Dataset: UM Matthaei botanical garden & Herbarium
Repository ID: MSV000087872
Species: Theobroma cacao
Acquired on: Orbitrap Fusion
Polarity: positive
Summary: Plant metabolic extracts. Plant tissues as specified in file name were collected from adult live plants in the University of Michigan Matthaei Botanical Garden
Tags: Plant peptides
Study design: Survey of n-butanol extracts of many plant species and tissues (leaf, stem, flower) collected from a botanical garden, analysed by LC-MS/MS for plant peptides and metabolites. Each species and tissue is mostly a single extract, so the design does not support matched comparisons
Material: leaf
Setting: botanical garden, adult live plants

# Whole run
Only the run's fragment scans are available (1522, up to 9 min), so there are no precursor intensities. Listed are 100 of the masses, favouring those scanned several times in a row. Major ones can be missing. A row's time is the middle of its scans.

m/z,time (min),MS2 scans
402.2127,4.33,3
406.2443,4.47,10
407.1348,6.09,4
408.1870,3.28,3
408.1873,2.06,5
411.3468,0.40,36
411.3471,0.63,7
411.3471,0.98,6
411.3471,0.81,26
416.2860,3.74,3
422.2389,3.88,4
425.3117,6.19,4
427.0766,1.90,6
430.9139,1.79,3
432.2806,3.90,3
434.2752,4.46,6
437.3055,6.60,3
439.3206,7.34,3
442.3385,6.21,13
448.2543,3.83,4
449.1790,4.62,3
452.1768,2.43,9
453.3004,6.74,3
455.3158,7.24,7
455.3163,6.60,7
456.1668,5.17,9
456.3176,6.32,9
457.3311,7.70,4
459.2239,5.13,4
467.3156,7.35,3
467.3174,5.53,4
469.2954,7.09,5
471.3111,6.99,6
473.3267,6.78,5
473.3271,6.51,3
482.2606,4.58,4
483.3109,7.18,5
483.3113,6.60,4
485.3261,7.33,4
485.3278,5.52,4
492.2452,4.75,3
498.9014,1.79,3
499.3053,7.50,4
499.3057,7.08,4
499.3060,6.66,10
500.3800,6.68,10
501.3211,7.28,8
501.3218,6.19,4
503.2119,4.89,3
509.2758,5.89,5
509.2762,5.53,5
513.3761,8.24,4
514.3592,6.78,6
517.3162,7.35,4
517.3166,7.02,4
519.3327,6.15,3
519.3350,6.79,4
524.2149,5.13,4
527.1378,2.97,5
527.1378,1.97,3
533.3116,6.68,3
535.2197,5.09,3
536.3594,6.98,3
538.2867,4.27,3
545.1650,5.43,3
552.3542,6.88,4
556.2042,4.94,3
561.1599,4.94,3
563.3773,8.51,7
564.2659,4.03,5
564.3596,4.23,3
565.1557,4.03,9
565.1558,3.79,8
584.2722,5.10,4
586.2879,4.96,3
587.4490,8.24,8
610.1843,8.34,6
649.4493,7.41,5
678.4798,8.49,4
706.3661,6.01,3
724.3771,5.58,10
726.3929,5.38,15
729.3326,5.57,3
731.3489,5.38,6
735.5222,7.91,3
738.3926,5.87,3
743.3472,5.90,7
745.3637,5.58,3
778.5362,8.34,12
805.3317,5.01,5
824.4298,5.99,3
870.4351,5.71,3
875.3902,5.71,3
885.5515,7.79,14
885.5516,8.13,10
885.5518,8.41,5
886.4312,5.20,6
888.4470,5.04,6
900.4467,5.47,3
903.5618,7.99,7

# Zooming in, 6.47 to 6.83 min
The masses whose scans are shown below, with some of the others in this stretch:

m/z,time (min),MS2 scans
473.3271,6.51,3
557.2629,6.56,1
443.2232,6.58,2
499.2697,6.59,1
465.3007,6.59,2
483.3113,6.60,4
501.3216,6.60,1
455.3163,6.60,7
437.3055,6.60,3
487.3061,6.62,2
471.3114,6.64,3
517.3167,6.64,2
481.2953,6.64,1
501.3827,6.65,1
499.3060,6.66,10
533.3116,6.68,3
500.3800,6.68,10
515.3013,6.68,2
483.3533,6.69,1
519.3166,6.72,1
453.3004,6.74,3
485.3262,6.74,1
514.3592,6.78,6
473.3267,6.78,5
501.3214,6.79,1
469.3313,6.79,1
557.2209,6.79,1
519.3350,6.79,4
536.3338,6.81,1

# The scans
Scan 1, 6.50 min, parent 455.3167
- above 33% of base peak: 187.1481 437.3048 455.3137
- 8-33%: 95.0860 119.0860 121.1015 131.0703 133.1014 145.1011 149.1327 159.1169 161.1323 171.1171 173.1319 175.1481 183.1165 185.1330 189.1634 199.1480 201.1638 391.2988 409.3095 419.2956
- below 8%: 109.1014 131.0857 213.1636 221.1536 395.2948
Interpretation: The ion is C29H43O4+.
Peak formulas, by exact mass:
- 95.0860 C7H11+
- 109.1014 C8H13+
- 119.0860 C9H11+
- 121.1015 C9H13+
- 131.0703 C6H11O3+
- 131.0857 C10H11+
- 133.1014 C10H13+
- 145.1011 C11H13+
- 149.1327 C11H17+
- 159.1169 C12H15+
- 161.1323 C12H17+
- 171.1171 C13H15+
- 173.1319 C13H17+
- 175.1481 C13H19+
- 183.1165 C14H15+
- 185.1330 C14H17+
- 187.1481 C14H19+
- 189.1634 C14H21+
- 199.1480 C15H19+
- 201.1638 C15H21+
- 213.1636 C16H21+
- 221.1536 C14H21O2+
- 391.2988 C28H39O+ loss of CH2O2 + H2O
- 395.2948 C27H39O2+ loss of C2H4O2
- 409.3095 C28H41O2+ loss of CH2O2
- 419.2956 C29H39O2+ loss of 2 H2O
- 437.3048 C29H41O3+ loss of H2O
- 455.3137 C29H43O4+ (precursor)

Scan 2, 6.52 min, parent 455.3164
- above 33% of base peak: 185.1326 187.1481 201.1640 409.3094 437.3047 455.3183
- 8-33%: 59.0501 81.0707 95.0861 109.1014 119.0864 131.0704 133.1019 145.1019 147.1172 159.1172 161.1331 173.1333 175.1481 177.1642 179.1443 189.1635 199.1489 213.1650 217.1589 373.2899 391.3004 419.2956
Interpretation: The ion is C29H43O4+.
Peak formulas, by exact mass:
- 59.0501 C3H7O+
- 81.0707 C6H9+
- 95.0861 C7H11+
- 109.1014 C8H13+
- 119.0864 C9H11+
- 131.0704 C6H11O3+
- 133.1019 C10H13+
- 145.1019 C11H13+
- 147.1172 C11H15+
- 159.1172 C12H15+
- 161.1331 C12H17+
- 173.1333 C13H17+
- 175.1481 C13H19+
- 177.1642 C13H21+
- 185.1326 C14H17+
- 187.1481 C14H19+
- 189.1635 C14H21+
- 199.1489 C15H19+
- 201.1640 C15H21+
- 217.1589 C15H21O+
- 373.2899 C28H37+
- 391.3004 C28H39O+ loss of CH2O2 + H2O
- 409.3094 C28H41O2+ loss of CH2O2
- 419.2956 C29H39O2+ loss of 2 H2O
- 437.3047 C29H41O3+ loss of H2O
- 455.3183 C29H43O4+ (precursor)

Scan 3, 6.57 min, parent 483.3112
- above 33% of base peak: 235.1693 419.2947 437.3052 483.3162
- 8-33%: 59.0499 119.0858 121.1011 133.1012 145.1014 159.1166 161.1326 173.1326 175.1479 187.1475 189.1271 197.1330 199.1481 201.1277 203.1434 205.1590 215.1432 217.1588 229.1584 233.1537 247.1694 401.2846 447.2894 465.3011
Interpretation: The ion is C30H43O5+.
Peak formulas, by exact mass:
- 59.0499 C3H7O+
- 119.0858 C9H11+
- 121.1011 C9H13+
- 133.1012 C10H13+
- 145.1014 C11H13+
- 159.1166 C12H15+
- 161.1326 C12H17+
- 173.1326 C13H17+
- 175.1479 C13H19+
- 187.1475 C14H19+
- 189.1271 C13H17O+
- 197.1330 C15H17+
- 199.1481 C15H19+
- 201.1277 C14H17O+
- 203.1434 C14H19O+
- 205.1590 C14H21O+
- 215.1432 C15H19O+
- 217.1588 C15H21O+
- 229.1584 C16H21O+
- 233.1537 C15H21O2+
- 235.1693 C15H23O2+
- 247.1694 C16H23O2+
- 401.2846 C29H37O+
- 419.2947 C29H39O2+ loss of CH2O2 + H2O
- 437.3052 C29H41O3+ loss of CH2O2
- 447.2894 C30H39O3+ loss of 2 H2O
- 465.3011 C30H41O4+ loss of H2O
- 483.3162 C30H43O5+ (precursor)

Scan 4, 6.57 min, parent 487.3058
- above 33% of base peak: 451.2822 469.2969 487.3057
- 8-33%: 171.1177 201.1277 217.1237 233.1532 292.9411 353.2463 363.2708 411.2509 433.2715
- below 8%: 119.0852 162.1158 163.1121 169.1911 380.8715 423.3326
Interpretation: Tentative composition C29H43O6+.

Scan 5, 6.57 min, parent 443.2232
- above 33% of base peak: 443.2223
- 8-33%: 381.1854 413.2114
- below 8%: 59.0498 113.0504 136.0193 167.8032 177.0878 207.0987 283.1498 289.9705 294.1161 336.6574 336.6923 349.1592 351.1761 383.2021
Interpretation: Tentatively COCOCN(COC)c1nc(N(COC)COC)nc(N(COC)COC)n1 or a related isomer (C16H32N6O7, [M+Na]+).
Peak formulas, by exact mass:
- 59.0498 C3H7O+
- 351.1761 C13H24N6NaO4+ loss of C3H8O3
- 381.1854 C14H26N6NaO5+ loss of C2H6O2
- 383.2021 C14H28N6NaO5+ loss of C2H4O2
- 413.2114 C15H30N6NaO6+ loss of CH2O
- 443.2223 C16H32N6NaO7+ (precursor)
Possible structures for C16H32N6O7 [M+Na]+ (probability):
- COCOCN(COC)c1nc(N(COC)COC)nc(N(COC)COC)n1 0.27
- COCN(COC)c1nc(N(COC)COC)nc(N(COC)COCCO)n1 (in silico) 0.12
- something else 0.61

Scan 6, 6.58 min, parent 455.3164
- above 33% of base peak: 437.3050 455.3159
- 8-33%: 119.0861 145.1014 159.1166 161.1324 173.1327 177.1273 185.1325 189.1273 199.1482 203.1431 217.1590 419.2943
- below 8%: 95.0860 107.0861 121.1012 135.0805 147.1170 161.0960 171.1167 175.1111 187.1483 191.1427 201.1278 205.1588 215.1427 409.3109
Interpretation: The ion is C29H43O4+.
Peak formulas, by exact mass:
- 95.0860 C7H11+
- 107.0861 C8H11+
- 119.0861 C9H11+
- 121.1012 C9H13+
- 135.0805 C9H11O+
- 145.1014 C11H13+
- 147.1170 C11H15+
- 159.1166 C12H15+
- 161.0960 C11H13O+
- 161.1324 C12H17+
- 171.1167 C13H15+
- 173.1327 C13H17+
- 175.1111 C12H15O+
- 177.1273 C12H17O+
- 185.1325 C14H17+
- 187.1483 C14H19+
- 189.1273 C13H17O+
- 191.1427 C13H19O+
- 199.1482 C15H19+
- 201.1278 C14H17O+
- 203.1431 C14H19O+
- 205.1588 C14H21O+
- 215.1427 C15H19O+
- 217.1590 C15H21O+
- 409.3109 C28H41O2+ loss of CH2O2
- 419.2943 C29H39O2+ loss of 2 H2O
- 437.3050 C29H41O3+ loss of H2O
- 455.3159 C29H43O4+ (precursor)

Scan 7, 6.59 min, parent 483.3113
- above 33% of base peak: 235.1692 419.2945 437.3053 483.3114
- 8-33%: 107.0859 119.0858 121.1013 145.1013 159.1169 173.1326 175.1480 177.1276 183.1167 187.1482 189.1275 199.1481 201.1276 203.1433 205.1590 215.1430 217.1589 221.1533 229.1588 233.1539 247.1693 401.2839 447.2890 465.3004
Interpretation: The ion is C30H43O5+.
Peak formulas, by exact mass:
- 107.0859 C8H11+
- 119.0858 C9H11+
- 121.1013 C9H13+
- 145.1013 C11H13+
- 159.1169 C12H15+
- 173.1326 C13H17+
- 175.1480 C13H19+
- 177.1276 C12H17O+
- 183.1167 C14H15+
- 187.1482 C14H19+
- 189.1275 C13H17O+
- 199.1481 C15H19+
- 201.1276 C14H17O+
- 203.1433 C14H19O+
- 205.1590 C14H21O+
- 215.1430 C15H19O+
- 217.1589 C15H21O+
- 221.1533 C14H21O2+
- 229.1588 C16H21O+
- 233.1539 C15H21O2+
- 235.1692 C15H23O2+
- 247.1693 C16H23O2+
- 401.2839 C29H37O+
- 419.2945 C29H39O2+ loss of CH2O2 + H2O
- 437.3053 C29H41O3+ loss of CH2O2
- 447.2890 C30H39O3+ loss of 2 H2O
- 465.3004 C30H41O4+ loss of H2O
- 483.3114 C30H43O5+ (precursor)

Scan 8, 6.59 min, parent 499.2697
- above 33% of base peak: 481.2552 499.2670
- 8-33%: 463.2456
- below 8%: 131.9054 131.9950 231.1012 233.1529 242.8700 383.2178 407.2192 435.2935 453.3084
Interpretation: Tentative composition C29H39O7+.

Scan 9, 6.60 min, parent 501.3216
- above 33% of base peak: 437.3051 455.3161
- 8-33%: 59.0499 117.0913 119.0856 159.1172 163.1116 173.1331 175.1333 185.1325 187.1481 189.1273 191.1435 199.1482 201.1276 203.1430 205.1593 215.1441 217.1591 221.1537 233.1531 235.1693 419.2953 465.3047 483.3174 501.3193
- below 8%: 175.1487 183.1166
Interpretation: The ion is C30H45O6+. This ion alone may not settle the call.
Peak formulas, by exact mass:
- 59.0499 C3H7O+
- 117.0913 C6H13O2+
- 119.0856 C9H11+
- 159.1172 C12H15+
- 163.1116 C11H15O+
- 173.1331 C13H17+
- 175.1333 C9H19O3+
- 175.1487 C13H19+
- 183.1166 C14H15+
- 185.1325 C14H17+
- 187.1481 C14H19+
- 189.1273 C13H17O+
- 191.1435 C13H19O+
- 199.1482 C15H19+
- 201.1276 C14H17O+
- 203.1430 C14H19O+
- 205.1593 C14H21O+
- 215.1441 C15H19O+
- 217.1591 C15H21O+
- 221.1537 C14H21O2+
- 233.1531 C15H21O2+
- 235.1693 C15H23O2+
- 419.2953 C29H39O2+
- 437.3051 C29H41O3+ loss of CH2O2 + H2O
- 455.3161 C29H43O4+ loss of CH2O2
- 501.3193 C30H45O6+ (precursor)

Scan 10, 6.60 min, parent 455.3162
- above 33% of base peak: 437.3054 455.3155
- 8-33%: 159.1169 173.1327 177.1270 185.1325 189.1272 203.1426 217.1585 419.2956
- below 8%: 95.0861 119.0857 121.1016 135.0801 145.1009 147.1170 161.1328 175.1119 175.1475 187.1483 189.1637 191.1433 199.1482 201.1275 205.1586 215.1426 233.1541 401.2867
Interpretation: The ion is C29H43O4+.
Peak formulas, by exact mass:
- 95.0861 C7H11+
- 119.0857 C9H11+
- 121.1016 C9H13+
- 135.0801 C9H11O+
- 145.1009 C11H13+
- 147.1170 C11H15+
- 159.1169 C12H15+
- 161.1328 C12H17+
- 173.1327 C13H17+
- 175.1119 C12H15O+
- 175.1475 C13H19+
- 177.1270 C12H17O+
- 185.1325 C14H17+
- 187.1483 C14H19+
- 189.1272 C13H17O+
- 189.1637 C14H21+
- 191.1433 C13H19O+
- 199.1482 C15H19+
- 201.1275 C14H17O+
- 203.1426 C14H19O+
- 205.1586 C14H21O+
- 215.1426 C15H19O+
- 217.1585 C15H21O+
- 233.1541 C15H21O2+
- 419.2956 C29H39O2+ loss of 2 H2O
- 437.3054 C29H41O3+ loss of H2O
- 455.3155 C29H43O4+ (precursor)

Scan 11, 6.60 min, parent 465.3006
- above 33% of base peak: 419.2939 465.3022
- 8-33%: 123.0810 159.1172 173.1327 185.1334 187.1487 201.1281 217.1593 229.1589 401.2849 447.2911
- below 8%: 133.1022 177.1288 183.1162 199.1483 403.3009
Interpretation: The ion is C30H41O4+.
Peak formulas, by exact mass:
- 123.0810 C8H11O+
- 133.1022 C10H13+
- 159.1172 C12H15+
- 173.1327 C13H17+
- 183.1162 C14H15+
- 185.1334 C14H17+
- 187.1487 C14H19+
- 199.1483 C15H19+
- 201.1281 C14H17O+
- 217.1593 C15H21O+
- 229.1589 C16H21O+
- 401.2849 C29H37O+ loss of CH2O2 + H2O
- 403.3009 C29H39O+ loss of CH2O3
- 419.2939 C29H39O2+ loss of CH2O2
- 447.2911 C30H39O3+ loss of H2O
- 465.3022 C30H41O4+ (precursor)

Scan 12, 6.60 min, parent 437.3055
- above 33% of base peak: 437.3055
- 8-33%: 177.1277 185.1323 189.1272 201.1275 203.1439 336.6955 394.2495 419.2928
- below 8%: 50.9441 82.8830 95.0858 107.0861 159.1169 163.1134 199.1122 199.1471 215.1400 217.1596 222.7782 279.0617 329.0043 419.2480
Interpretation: The ion is C29H41O3+.
Peak formulas, by exact mass:
- 95.0858 C7H11+
- 107.0861 C8H11+
- 159.1169 C12H15+
- 177.1277 C12H17O+
- 185.1323 C14H17+
- 189.1272 C13H17O+
- 199.1122 C14H15O+
- 201.1275 C14H17O+
- 203.1439 C14H19O+
- 217.1596 C15H21O+
- 394.2495 C26H34O3+•
- 437.3055 C29H41O3+ (precursor)

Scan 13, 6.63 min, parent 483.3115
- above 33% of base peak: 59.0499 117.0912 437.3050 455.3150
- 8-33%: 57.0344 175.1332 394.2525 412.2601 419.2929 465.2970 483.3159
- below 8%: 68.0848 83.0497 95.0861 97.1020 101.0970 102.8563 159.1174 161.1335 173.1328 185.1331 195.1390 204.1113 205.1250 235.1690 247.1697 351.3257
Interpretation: The ion is C30H43O5+.
Peak formulas, by exact mass:
- 57.0344 C3H5O+
- 59.0499 C3H7O+
- 117.0912 C6H13O2+
- 175.1332 C9H19O3+
- 195.1390 C12H19O2+
- 412.2601 C26H36O4+•
- 437.3050 C29H41O3+ loss of CH2O2
- 455.3150 C29H43O4+ loss of CO
- 483.3159 C30H43O5+ (precursor)

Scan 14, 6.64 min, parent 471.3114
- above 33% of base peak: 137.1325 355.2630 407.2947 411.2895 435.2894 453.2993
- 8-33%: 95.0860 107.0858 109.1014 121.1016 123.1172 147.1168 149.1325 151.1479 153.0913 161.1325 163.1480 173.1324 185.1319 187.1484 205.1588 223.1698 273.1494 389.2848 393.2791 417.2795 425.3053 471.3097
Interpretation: The ion is C29H43O5+.
Peak formulas, by exact mass:
- 95.0860 C7H11+
- 107.0858 C8H11+
- 109.1014 C8H13+
- 121.1016 C9H13+
- 123.1172 C9H15+
- 137.1325 C10H17+
- 147.1168 C11H15+
- 149.1325 C11H17+
- 151.1479 C11H19+
- 153.0913 C9H13O2+
- 161.1325 C12H17+
- 163.1480 C12H19+
- 173.1324 C13H17+
- 185.1319 C14H17+
- 187.1484 C14H19+
- 205.1588 C14H21O+
- 223.1698 C14H23O2+
- 273.1494 C17H21O3+ loss of C12H22O2
- 355.2630 C24H35O2+ loss of C5H8O3
- 389.2848 C28H37O+
- 393.2791 C27H37O2+ loss of C2H6O3
- 407.2947 C28H39O2+ loss of CH2O2 + H2O
- 411.2895 C27H39O3+ loss of C2H4O2
- 417.2795 C29H37O2+ loss of 3 H2O
- 425.3053 C28H41O3+ loss of CH2O2
- 435.2894 C29H39O3+ loss of 2 H2O
- 453.2993 C29H41O4+ loss of H2O
- 471.3097 C29H43O5+ (precursor)

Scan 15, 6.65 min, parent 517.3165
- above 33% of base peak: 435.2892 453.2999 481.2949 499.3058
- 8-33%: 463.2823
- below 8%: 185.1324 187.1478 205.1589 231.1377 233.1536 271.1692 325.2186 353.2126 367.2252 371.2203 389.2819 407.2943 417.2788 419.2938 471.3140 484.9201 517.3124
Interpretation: C30H45O7+; most likely C30H44O7 as [M+H]+. No structure assigned.
Peak formulas, by exact mass:
- 205.1589 C14H21O+
- 231.1377 C15H19O2+
- 271.1692 C18H23O2+
- 417.2788 C29H37O2+
- 419.2938 C29H39O2+
- 435.2892 C29H39O3+
- 453.2999 C29H41O4+ loss of CH2O2 + H2O
- 481.2949 C30H41O5+ loss of 2 H2O
- 499.3058 C30H43O6+ loss of H2O
- 517.3124 C30H45O7+ (precursor)

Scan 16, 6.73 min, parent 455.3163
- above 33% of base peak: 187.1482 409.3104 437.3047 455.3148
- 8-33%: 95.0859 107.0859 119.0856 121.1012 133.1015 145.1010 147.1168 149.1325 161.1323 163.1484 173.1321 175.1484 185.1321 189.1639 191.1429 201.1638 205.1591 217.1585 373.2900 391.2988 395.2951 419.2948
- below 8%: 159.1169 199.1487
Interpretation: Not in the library, but it fragments like a known compound (C=C(C)C1CCC2(C(=O)O)CCC3(C)C(CCC4C5(C)CCC(=O)C(C)(C)C5C(O)CC43C)C12) offset by -16.0313 = -CH4. That gives C29H42O4 ([M+H]+). The formula is firmer than the structure.
Peak formulas, by exact mass:
- 95.0859 C7H11+
- 107.0859 C8H11+
- 119.0856 C9H11+
- 121.1012 C9H13+
- 133.1015 C10H13+
- 145.1010 C11H13+
- 147.1168 C11H15+
- 149.1325 C11H17+
- 159.1169 C12H15+
- 161.1323 C12H17+
- 163.1484 C12H19+
- 173.1321 C13H17+
- 175.1484 C13H19+
- 185.1321 C14H17+
- 187.1482 C14H19+
- 189.1639 C14H21+
- 199.1487 C15H19+
- 201.1638 C15H21+
- 205.1591 C14H21O+
- 217.1585 C15H21O+
- 373.2900 C28H37+
- 391.2988 C28H39O+ loss of CH2O2 + H2O
- 419.2948 C29H39O2+ loss of 2 H2O
- 437.3047 C29H41O3+ loss of H2O
- 455.3148 C29H43O4+ (precursor)

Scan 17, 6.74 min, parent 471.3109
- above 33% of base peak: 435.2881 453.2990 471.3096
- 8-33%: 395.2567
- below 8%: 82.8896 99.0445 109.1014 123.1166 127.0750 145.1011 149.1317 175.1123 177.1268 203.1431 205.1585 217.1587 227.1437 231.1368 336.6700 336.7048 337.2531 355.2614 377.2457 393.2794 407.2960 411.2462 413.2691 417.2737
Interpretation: The ion is C29H43O5+.
Peak formulas, by exact mass:
- 99.0445 C5H7O2+
- 109.1014 C8H13+
- 123.1166 C9H15+
- 127.0750 C7H11O2+
- 145.1011 C11H13+
- 149.1317 C11H17+
- 177.1268 C12H17O+
- 203.1431 C14H19O+
- 205.1585 C14H21O+
- 217.1587 C15H21O+
- 227.1437 C16H19O+
- 337.2531 C24H33O+ loss of C5H10O4
- 393.2794 C27H37O2+ loss of C2H6O3
- 407.2960 C28H39O2+ loss of CH2O2 + H2O
- 413.2691 C26H37O4+ loss of C3H6O
- 453.2990 C29H41O4+ loss of H2O
- 471.3096 C29H43O5+ (precursor)

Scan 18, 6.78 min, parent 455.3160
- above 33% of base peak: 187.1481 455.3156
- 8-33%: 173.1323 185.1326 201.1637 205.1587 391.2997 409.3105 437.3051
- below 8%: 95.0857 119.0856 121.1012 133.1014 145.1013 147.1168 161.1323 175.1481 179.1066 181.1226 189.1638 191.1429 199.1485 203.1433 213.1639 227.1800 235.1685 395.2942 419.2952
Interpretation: The ion is C29H43O4+.
Peak formulas, by exact mass:
- 95.0857 C7H11+
- 119.0856 C9H11+
- 121.1012 C9H13+
- 133.1014 C10H13+
- 145.1013 C11H13+
- 147.1168 C11H15+
- 161.1323 C12H17+
- 173.1323 C13H17+
- 175.1481 C13H19+
- 179.1066 C11H15O2+
- 181.1226 C11H17O2+
- 185.1326 C14H17+
- 187.1481 C14H19+
- 189.1638 C14H21+
- 191.1429 C13H19O+
- 199.1485 C15H19+
- 201.1637 C15H21+
- 203.1433 C14H19O+
- 205.1587 C14H21O+
- 213.1639 C16H21+
- 227.1800 C17H23+
- 391.2997 C28H39O+ loss of CH2O2 + H2O
- 395.2942 C27H39O2+ loss of C2H4O2
- 409.3105 C28H41O2+ loss of CH2O2
- 419.2952 C29H39O2+ loss of 2 H2O
- 437.3051 C29H41O3+ loss of H2O
- 455.3156 C29H43O4+ (precursor)

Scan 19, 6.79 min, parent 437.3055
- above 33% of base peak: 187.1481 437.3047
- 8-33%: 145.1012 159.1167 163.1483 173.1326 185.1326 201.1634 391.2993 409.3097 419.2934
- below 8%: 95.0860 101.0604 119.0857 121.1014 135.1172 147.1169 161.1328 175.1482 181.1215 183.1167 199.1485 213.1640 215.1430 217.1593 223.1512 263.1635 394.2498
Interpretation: Comes out with scan 16, and together they fit one molecule, C29H42O4, as [M+H]+ there and [M+H-H2O]+ here. So this ion is probably C29H41O3+.
Peak formulas, by exact mass:
- 95.0860 C7H11+
- 119.0857 C9H11+
- 121.1014 C9H13+
- 145.1012 C11H13+
- 147.1169 C11H15+
- 159.1167 C12H15+
- 161.1328 C12H17+
- 163.1483 C12H19+
- 173.1326 C13H17+
- 175.1482 C13H19+
- 183.1167 C14H15+
- 185.1326 C14H17+
- 187.1481 C14H19+
- 201.1634 C15H21+
- 263.1635 C16H23O3+ loss of C13H18
- 391.2993 C28H39O+ loss of CH2O2
- 409.3097 C28H41O2+ loss of CO
- 437.3047 C29H41O3+ (precursor)

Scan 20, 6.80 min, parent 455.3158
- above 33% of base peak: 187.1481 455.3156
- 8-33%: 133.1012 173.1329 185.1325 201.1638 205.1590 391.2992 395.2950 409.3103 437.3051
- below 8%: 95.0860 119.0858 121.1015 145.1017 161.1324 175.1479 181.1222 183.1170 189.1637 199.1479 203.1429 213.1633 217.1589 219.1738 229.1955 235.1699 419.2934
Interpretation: The ion is C29H43O4+.
Peak formulas, by exact mass:
- 95.0860 C7H11+
- 119.0858 C9H11+
- 121.1015 C9H13+
- 133.1012 C10H13+
- 145.1017 C11H13+
- 161.1324 C12H17+
- 173.1329 C13H17+
- 175.1479 C13H19+
- 181.1222 C11H17O2+
- 183.1170 C14H15+
- 185.1325 C14H17+
- 187.1481 C14H19+
- 189.1637 C14H21+
- 199.1479 C15H19+
- 201.1638 C15H21+
- 203.1429 C14H19O+
- 205.1590 C14H21O+
- 213.1633 C16H21+
- 217.1589 C15H21O+
- 219.1738 C15H23O+
- 229.1955 C17H25+
- 235.1699 C15H23O2+
- 391.2992 C28H39O+ loss of CH2O2 + H2O
- 395.2950 C27H39O2+ loss of C2H4O2
- 409.3103 C28H41O2+ loss of CH2O2
- 437.3051 C29H41O3+ loss of H2O
- 455.3156 C29H43O4+ (precursor)

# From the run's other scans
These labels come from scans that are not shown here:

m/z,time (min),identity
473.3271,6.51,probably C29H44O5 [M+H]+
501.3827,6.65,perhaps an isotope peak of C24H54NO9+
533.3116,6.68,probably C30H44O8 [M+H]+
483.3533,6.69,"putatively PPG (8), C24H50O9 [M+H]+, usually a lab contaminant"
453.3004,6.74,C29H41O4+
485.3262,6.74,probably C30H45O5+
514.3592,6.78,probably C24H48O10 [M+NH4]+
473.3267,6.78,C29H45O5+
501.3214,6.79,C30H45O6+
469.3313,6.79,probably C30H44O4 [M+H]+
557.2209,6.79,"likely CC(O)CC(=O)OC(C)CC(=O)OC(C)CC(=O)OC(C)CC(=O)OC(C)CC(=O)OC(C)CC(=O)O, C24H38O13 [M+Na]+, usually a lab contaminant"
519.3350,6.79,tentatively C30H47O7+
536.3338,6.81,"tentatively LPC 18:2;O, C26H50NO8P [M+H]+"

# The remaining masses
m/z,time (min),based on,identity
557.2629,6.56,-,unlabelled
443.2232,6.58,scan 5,"tentatively COCOCN(COC)c1nc(N(COC)COC)nc(N(COC)COC)n1 or an isomer, C16H32N6O7 [M+Na]+, usually a lab contaminant"
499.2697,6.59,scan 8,tentatively C29H39O7+
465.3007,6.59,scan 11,C30H41O4+
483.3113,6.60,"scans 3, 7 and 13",C30H43O5+
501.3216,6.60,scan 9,probably C30H45O6+
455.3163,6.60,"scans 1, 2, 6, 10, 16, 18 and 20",probably C29H42O4 [M+H]+
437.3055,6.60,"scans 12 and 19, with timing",probably [M+H-H2O]+ of the molecule that gives 455.3163 (C29H42O4)
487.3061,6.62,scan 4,tentatively C29H43O6+
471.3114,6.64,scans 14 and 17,C29H43O5+
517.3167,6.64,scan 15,probably C30H44O7 [M+H]+
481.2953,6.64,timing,probably [M+H-2H2O]+ of the molecule that gives 517.3167 (C30H44O7)
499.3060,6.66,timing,probably [M+H-H2O]+ of the molecule that gives 517.3167 (C30H44O7)
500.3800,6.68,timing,"probably [M+NH4]+ of the molecule that gives 483.3533 (putatively PPG (8)), usually a lab contaminant"
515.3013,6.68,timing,probably [M+H-H2O]+ of the molecule that gives 533.3116 (C30H44O8)
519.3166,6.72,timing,probably [M+Na]+ of the molecule that gives 514.3592 (C24H48O10)

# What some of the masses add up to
- At 6.60 min, 2 masses probably come from one molecule, C29H42O4: 455.3163 [M+H]+ and 437.3055 [M+H-H2O]+.
- At 6.64 min, 3 masses probably come from one molecule, C30H44O7: 517.3167 [M+H]+, 499.3060 [M+H-H2O]+ and 481.2953 [M+H-2H2O]+.
- At 6.68 min, 2 masses probably come from one molecule, C30H44O8: 533.3116 [M+H]+ and 515.3013 [M+H-H2O]+.
- At 6.69 min, 2 masses probably come from one molecule, putatively PPG (8) (C24H50O9), usually a lab contaminant: 483.3533 [M+H]+ and 500.3800 [M+NH4]+.
- At 6.78 min, 2 masses probably come from one molecule, C24H48O10: 514.3592 [M+NH4]+ and 519.3166 [M+Na]+.